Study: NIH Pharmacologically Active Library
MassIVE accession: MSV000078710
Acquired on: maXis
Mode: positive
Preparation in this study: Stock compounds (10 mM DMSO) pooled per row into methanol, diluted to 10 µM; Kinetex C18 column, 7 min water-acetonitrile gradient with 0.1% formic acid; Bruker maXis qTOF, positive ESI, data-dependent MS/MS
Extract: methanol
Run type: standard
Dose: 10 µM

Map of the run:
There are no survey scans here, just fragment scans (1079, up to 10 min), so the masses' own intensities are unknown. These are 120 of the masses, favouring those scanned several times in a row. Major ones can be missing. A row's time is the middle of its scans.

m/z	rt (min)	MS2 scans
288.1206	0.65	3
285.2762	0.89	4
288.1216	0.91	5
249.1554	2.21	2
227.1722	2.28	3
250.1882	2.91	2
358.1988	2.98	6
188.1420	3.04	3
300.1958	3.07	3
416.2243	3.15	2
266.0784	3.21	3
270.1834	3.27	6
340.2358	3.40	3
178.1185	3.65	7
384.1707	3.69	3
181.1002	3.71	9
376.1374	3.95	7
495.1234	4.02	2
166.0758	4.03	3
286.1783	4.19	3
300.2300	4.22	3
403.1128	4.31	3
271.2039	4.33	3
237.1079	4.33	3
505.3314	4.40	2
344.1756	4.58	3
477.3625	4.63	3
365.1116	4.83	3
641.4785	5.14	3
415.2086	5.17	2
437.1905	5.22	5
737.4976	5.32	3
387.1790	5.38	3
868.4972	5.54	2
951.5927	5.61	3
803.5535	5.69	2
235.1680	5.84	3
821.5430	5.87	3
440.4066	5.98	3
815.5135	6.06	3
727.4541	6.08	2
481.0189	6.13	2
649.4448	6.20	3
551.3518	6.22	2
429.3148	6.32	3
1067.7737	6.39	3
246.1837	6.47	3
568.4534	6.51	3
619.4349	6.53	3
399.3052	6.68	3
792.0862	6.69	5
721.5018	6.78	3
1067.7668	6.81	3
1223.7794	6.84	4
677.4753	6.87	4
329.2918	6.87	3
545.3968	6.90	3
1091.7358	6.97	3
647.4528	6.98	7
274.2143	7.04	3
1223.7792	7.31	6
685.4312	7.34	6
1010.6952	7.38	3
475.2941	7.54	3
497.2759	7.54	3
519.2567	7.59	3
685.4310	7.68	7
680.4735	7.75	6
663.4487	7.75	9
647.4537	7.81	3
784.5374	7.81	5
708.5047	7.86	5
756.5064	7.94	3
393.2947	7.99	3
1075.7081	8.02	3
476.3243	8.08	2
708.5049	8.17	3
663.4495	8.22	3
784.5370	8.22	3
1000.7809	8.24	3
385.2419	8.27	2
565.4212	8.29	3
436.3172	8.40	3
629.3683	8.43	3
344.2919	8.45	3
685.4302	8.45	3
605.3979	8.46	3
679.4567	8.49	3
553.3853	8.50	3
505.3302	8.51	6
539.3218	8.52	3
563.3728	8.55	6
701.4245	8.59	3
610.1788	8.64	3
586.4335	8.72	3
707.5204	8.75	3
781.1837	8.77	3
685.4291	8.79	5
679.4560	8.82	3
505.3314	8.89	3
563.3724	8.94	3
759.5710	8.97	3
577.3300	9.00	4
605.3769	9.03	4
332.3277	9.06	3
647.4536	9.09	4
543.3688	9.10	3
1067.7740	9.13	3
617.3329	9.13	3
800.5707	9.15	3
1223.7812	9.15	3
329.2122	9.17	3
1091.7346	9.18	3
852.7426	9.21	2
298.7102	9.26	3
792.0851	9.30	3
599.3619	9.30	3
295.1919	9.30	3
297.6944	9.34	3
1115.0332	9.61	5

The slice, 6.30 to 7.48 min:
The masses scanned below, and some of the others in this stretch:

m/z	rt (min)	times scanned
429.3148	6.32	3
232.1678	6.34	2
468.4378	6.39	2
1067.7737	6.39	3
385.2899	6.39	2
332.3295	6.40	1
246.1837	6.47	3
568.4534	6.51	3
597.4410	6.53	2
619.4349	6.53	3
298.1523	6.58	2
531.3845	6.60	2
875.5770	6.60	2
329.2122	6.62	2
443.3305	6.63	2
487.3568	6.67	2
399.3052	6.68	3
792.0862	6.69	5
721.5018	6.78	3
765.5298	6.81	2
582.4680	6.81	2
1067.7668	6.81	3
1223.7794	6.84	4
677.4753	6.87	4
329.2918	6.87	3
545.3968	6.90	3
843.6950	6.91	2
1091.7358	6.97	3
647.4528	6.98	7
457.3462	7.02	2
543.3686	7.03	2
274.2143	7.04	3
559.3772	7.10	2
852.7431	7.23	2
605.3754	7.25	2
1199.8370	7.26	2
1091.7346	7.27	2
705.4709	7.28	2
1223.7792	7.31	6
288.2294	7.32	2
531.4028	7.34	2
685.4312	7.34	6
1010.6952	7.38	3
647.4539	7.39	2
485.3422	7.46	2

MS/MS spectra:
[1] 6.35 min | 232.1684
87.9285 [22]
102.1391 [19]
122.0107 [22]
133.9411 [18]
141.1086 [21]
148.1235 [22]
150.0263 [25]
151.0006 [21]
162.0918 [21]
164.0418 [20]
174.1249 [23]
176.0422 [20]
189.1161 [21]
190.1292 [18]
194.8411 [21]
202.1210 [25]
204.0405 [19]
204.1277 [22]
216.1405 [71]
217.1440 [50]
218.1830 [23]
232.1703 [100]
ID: Tentative composition C15H22NO+. Some main peaks are unassigned, so the spectrum may be mixed.

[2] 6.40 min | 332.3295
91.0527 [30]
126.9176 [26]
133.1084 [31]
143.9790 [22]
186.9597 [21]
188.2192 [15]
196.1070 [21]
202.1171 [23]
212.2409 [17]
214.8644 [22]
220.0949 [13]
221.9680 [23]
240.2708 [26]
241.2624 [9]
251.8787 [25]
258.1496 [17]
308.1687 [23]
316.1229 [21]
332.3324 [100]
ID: Tentative composition C23H42N+. Some main peaks are unassigned, so the spectrum may be mixed.

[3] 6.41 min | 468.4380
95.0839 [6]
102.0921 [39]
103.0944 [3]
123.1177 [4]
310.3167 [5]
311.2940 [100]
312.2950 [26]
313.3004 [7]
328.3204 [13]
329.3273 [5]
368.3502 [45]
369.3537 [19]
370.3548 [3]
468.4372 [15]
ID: [M+H]+ of C29H57NO3; a weak lead is CCCCCCCCCCCCCCCCCC(=O)OCCN1C(C)(C)CC(O)CC1(C)C or something close to it. Class: Fatty Acyls. A better scan would help confirm this.
Peak formulas, by exact mass:
  95.0839: C7H11+
  102.0921: C5H12NO+
  123.1177: C9H15+
  311.2940: C20H39O2+
  328.3204: C20H42NO2+
  368.3502: C23H46NO2+
  468.4372: precursor

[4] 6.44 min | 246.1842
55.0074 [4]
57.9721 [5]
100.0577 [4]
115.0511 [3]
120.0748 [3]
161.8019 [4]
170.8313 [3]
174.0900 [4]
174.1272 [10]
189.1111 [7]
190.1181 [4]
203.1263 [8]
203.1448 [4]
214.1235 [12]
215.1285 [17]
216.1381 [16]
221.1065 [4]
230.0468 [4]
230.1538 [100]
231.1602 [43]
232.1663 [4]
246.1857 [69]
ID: Tentative composition C16H24NO+.
Peak formulas, by exact mass:
  174.0900: C11H12NO+
  174.1272: C12H16N+
  216.1381: C14H18NO+
  230.1538: C15H20NO+
  246.1857: precursor

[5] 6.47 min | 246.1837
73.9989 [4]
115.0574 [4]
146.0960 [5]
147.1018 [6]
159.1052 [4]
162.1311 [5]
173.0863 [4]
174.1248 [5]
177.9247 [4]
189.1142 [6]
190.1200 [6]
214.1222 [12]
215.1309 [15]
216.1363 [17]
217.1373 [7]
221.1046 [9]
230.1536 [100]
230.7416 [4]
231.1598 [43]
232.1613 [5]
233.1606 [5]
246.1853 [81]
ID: Likely formula C16H23NO ([M+H]+, ion C16H24NO+).
Possible structures for C16H23NO [M+H]+ (probability):
  5,7-ditert-butyl-2-methyl-1,3-benzoxazole, Cc1nc2cc(C(C)(C)C)cc(C(C)(C)C)c2o1, p=0.33
  6,8-ditert-butyl-2H-pyrano[2,3-c]pyridine, CC(C)(C)c1cc2c(c(C(C)(C)C)n1)OCC=C2, p=0.04
  not listed, p=0.63
Peak formulas, by exact mass:
  146.0960: C10H12N+
  190.1200: C12H16NO+
  216.1363: C14H18NO+
  230.1536: C15H20NO+
  246.1853: precursor

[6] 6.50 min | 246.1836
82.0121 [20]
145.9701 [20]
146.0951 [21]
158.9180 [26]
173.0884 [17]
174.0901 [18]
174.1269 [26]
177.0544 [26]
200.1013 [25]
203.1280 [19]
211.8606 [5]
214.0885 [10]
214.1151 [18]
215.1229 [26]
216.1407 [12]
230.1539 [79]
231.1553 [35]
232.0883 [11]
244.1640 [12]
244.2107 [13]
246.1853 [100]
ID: Tentative composition C16H24NO+. A better scan would help confirm this. Some main peaks are unassigned, so the spectrum may be mixed.

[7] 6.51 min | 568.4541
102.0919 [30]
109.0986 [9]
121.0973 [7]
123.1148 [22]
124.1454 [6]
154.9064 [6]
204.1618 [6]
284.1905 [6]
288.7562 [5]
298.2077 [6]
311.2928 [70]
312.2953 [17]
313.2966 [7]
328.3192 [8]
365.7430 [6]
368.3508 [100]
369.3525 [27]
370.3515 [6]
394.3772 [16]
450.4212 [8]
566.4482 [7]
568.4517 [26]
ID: Likely formula C33H61NO6 ([M+H]+, ion C33H62NO6+). A better scan would help confirm this.
Possible structures for C33H61NO6 [M+H]+ (probability):
  CCCCCCCCCCCCCCCCCC(=O)OCCN1C(C)(C)CC(OC(=O)CCC(=O)O)CC1(C)C (in silico), p=0.16
  not listed, p=0.84
Peak formulas, by exact mass:
  102.0919: C5H12NO+
  123.1148: C9H15+
  311.2928: C20H39O2+
  328.3192: C20H42NO2+
  368.3508: C23H46NO2+

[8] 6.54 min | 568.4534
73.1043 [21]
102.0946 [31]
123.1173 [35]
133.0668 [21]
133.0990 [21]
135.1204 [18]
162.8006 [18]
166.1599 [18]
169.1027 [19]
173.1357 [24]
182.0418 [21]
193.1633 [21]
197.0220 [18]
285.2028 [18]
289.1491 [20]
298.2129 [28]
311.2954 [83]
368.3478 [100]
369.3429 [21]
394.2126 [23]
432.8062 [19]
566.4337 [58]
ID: Tentative composition C33H62NO6+. A better scan would help confirm this.

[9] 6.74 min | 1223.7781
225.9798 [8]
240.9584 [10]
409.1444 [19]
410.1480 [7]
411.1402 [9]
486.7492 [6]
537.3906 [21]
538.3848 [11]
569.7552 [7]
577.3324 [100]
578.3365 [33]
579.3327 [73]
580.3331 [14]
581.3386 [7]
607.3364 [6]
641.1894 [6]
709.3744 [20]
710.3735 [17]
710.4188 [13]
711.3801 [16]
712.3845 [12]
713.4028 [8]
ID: The ion is C62H108KN10O12+. Another ion of the same compound would help confirm this. Some main peaks are unassigned, so the spectrum may be mixed.

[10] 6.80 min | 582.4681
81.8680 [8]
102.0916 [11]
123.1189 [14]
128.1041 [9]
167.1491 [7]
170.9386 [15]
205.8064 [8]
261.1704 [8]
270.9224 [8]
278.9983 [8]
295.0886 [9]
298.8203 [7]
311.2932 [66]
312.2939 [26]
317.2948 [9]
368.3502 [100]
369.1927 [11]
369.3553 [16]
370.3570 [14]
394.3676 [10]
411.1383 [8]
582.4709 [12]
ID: Tentative composition C34H64NO6+. A better scan would help confirm this.
Peak formulas, by exact mass:
  102.0916: C5H12NO+
  261.1704: C13H25O5+
  311.2932: C20H39O2+
  368.3502: C23H46NO2+
  394.3676: C25H48NO2+
  582.4709: precursor

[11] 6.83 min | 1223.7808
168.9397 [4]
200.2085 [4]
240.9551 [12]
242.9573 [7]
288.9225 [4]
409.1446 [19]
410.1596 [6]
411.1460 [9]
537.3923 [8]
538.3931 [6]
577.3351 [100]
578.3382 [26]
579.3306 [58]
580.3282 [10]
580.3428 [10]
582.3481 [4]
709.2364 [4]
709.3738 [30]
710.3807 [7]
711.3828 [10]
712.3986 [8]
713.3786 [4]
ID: The ion is C62H108KN10O12+. Another ion of the same compound would help confirm this. Some main peaks are unassigned, so the spectrum may be mixed.

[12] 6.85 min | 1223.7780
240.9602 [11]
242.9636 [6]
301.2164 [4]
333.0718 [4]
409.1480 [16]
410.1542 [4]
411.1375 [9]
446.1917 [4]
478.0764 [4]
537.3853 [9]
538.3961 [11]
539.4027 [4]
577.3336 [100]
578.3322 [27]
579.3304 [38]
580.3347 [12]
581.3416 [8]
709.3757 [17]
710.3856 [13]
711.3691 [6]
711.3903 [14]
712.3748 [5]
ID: The ion is C62H108KN10O12+. Another ion of the same compound would help confirm this. Some main peaks are unassigned, so the spectrum may be mixed.

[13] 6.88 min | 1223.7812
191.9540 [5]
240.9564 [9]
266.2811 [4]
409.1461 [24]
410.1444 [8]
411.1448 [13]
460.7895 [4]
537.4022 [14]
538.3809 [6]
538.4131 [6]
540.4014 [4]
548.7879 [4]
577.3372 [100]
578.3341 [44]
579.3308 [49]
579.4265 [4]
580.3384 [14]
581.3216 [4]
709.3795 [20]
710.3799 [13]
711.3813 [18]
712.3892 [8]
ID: The ion is C62H108KN10O12+. Another ion of the same compound would help confirm this. Some main peaks are unassigned, so the spectrum may be mixed.

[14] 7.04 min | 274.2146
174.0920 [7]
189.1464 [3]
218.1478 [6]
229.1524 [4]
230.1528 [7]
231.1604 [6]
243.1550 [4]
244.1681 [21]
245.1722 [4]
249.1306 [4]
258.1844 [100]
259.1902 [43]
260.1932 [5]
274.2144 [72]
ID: Likely formula C18H27NO ([M+H]+, ion C18H28NO+). A better scan would help confirm this.
Possible structures for C18H27NO [M+H]+ (probability):
  5,7-ditert-butyl-2-propan-2-yl-1,3-benzoxazole, CC(C)c1nc2cc(C(C)(C)C)cc(C(C)(C)C)c2o1, p=0.22
  CC(C)(C)c1cc(C2=NCCC2)cc(C(C)(C)C)c1O (in silico), p=0.10
  4,7-ditert-butyl-5-propan-2-ylfuro[2,3-c]pyridine, CC(C)c1nc(C(C)(C)C)c2occc2c1C(C)(C)C, p=0.03
  not listed, p=0.65
Peak formulas, by exact mass:
  174.0920: C11H12NO+
  230.1528: C15H20NO+
  244.1681: C16H22NO+
  258.1844: C17H24NO+
  274.2144: precursor

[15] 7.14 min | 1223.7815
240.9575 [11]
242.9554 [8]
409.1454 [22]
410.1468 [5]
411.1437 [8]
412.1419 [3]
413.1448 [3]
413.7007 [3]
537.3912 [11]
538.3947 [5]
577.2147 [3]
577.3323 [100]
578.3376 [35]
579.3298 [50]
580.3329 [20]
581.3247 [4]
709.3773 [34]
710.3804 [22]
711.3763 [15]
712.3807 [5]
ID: The ion is C62H108KN10O12+. Another ion of the same compound would help confirm this. Some main peaks are unassigned, so the spectrum may be mixed.

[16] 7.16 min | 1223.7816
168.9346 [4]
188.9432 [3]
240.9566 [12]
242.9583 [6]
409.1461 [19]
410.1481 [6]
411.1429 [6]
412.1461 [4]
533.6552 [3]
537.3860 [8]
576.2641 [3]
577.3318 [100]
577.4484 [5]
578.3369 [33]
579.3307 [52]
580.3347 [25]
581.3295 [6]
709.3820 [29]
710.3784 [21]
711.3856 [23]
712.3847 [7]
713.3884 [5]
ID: The ion is C62H108KN10O12+. Another ion of the same compound would help confirm this. Some main peaks are unassigned, so the spectrum may be mixed.

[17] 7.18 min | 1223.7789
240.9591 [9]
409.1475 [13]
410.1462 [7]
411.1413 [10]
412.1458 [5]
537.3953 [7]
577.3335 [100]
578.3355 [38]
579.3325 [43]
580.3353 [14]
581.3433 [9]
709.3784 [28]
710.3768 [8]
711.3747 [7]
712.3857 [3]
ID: The ion is C62H108KN10O12+. Another ion of the same compound would help confirm this. Some main peaks are unassigned, so the spectrum may be mixed.

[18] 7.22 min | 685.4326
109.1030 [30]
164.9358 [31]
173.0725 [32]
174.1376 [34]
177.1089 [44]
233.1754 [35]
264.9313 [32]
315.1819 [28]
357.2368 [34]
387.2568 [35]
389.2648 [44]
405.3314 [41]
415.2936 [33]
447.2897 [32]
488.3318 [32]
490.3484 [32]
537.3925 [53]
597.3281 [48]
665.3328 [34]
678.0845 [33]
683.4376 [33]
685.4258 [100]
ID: Tentative composition C42H63NaO4P+. Another ion of the same compound would help confirm this.

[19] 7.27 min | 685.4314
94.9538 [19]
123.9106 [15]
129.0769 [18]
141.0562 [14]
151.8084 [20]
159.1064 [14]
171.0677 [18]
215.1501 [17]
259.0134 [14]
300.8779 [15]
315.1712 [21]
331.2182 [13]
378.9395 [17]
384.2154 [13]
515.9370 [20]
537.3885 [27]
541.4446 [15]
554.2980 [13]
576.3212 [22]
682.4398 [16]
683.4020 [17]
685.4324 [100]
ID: Tentative composition C42H63NaO4P+. Another ion of the same compound would help confirm this.

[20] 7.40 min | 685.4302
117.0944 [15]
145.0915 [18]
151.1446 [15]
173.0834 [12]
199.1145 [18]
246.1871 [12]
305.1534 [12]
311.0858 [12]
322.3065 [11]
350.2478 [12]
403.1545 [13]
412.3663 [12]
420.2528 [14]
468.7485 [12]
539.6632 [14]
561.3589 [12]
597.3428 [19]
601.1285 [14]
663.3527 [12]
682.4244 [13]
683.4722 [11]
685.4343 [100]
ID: Tentative composition C42H63NaO4P+. Another ion of the same compound would help confirm this.

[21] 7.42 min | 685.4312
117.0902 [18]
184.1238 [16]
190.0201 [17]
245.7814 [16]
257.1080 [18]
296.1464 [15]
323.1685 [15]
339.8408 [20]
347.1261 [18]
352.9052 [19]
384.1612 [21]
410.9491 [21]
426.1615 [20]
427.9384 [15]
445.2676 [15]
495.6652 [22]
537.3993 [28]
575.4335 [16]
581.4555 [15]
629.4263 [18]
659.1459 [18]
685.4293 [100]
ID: Tentative composition C42H63NaO4P+. Another ion of the same compound would help confirm this.

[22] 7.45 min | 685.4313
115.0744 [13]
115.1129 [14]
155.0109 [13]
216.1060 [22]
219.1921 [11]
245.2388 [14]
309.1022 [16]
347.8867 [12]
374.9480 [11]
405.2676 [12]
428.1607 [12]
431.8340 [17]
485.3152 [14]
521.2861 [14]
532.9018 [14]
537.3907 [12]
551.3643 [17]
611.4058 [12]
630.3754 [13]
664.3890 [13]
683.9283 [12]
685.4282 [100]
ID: Tentative composition C42H63NaO4P+. Another ion of the same compound would help confirm this.

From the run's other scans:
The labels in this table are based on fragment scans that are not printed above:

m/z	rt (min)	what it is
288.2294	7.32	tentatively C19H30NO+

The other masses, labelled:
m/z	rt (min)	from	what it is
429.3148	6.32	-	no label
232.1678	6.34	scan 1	tentatively C15H22NO+ (the spectrum may be mixed)
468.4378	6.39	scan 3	tentatively CCCCCCCCCCCCCCCCCC(=O)OCCN1C(C)(C)CC(O)CC1(C)C or an isomer, C29H57NO3 [M+H]+, usually a lab contaminant
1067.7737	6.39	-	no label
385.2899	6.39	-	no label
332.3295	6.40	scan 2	tentatively C23H42N+ (the spectrum may be mixed)
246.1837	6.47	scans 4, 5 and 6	probably C16H23NO [M+H]+
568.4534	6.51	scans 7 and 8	probably C33H61NO6 [M+H]+
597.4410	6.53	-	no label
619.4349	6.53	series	probably an ethoxylated polymer, in a series with steps of C2H4O
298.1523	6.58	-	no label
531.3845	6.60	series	probably an ethoxylated polymer, in a series with steps of C2H4O
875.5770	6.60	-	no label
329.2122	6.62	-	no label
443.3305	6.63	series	probably an ethoxylated polymer, in a series with steps of C2H4O
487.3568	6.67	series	probably an ethoxylated polymer, in a series with steps of C2H4O
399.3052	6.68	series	probably an ethoxylated polymer, in a series with steps of C2H4O
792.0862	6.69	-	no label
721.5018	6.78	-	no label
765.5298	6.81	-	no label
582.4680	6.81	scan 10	tentatively C34H64NO6+
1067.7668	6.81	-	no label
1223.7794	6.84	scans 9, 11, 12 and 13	probably C62H108KN10O12+ (the spectrum may be mixed)
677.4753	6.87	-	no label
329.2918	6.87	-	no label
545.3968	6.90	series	probably an ethoxylated polymer, in a series with steps of C2H4O
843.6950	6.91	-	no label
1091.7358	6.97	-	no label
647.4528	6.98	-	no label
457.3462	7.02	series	probably an ethoxylated polymer, in a series with steps of C2H4O
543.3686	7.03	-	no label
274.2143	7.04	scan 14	probably C18H27NO [M+H]+
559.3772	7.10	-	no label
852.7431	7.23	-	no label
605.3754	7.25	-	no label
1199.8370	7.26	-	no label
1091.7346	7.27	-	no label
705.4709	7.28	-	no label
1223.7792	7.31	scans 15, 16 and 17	probably C62H108KN10O12+ (the spectrum may be mixed)
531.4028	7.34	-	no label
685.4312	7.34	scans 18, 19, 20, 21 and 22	tentatively C42H63NaO4P+
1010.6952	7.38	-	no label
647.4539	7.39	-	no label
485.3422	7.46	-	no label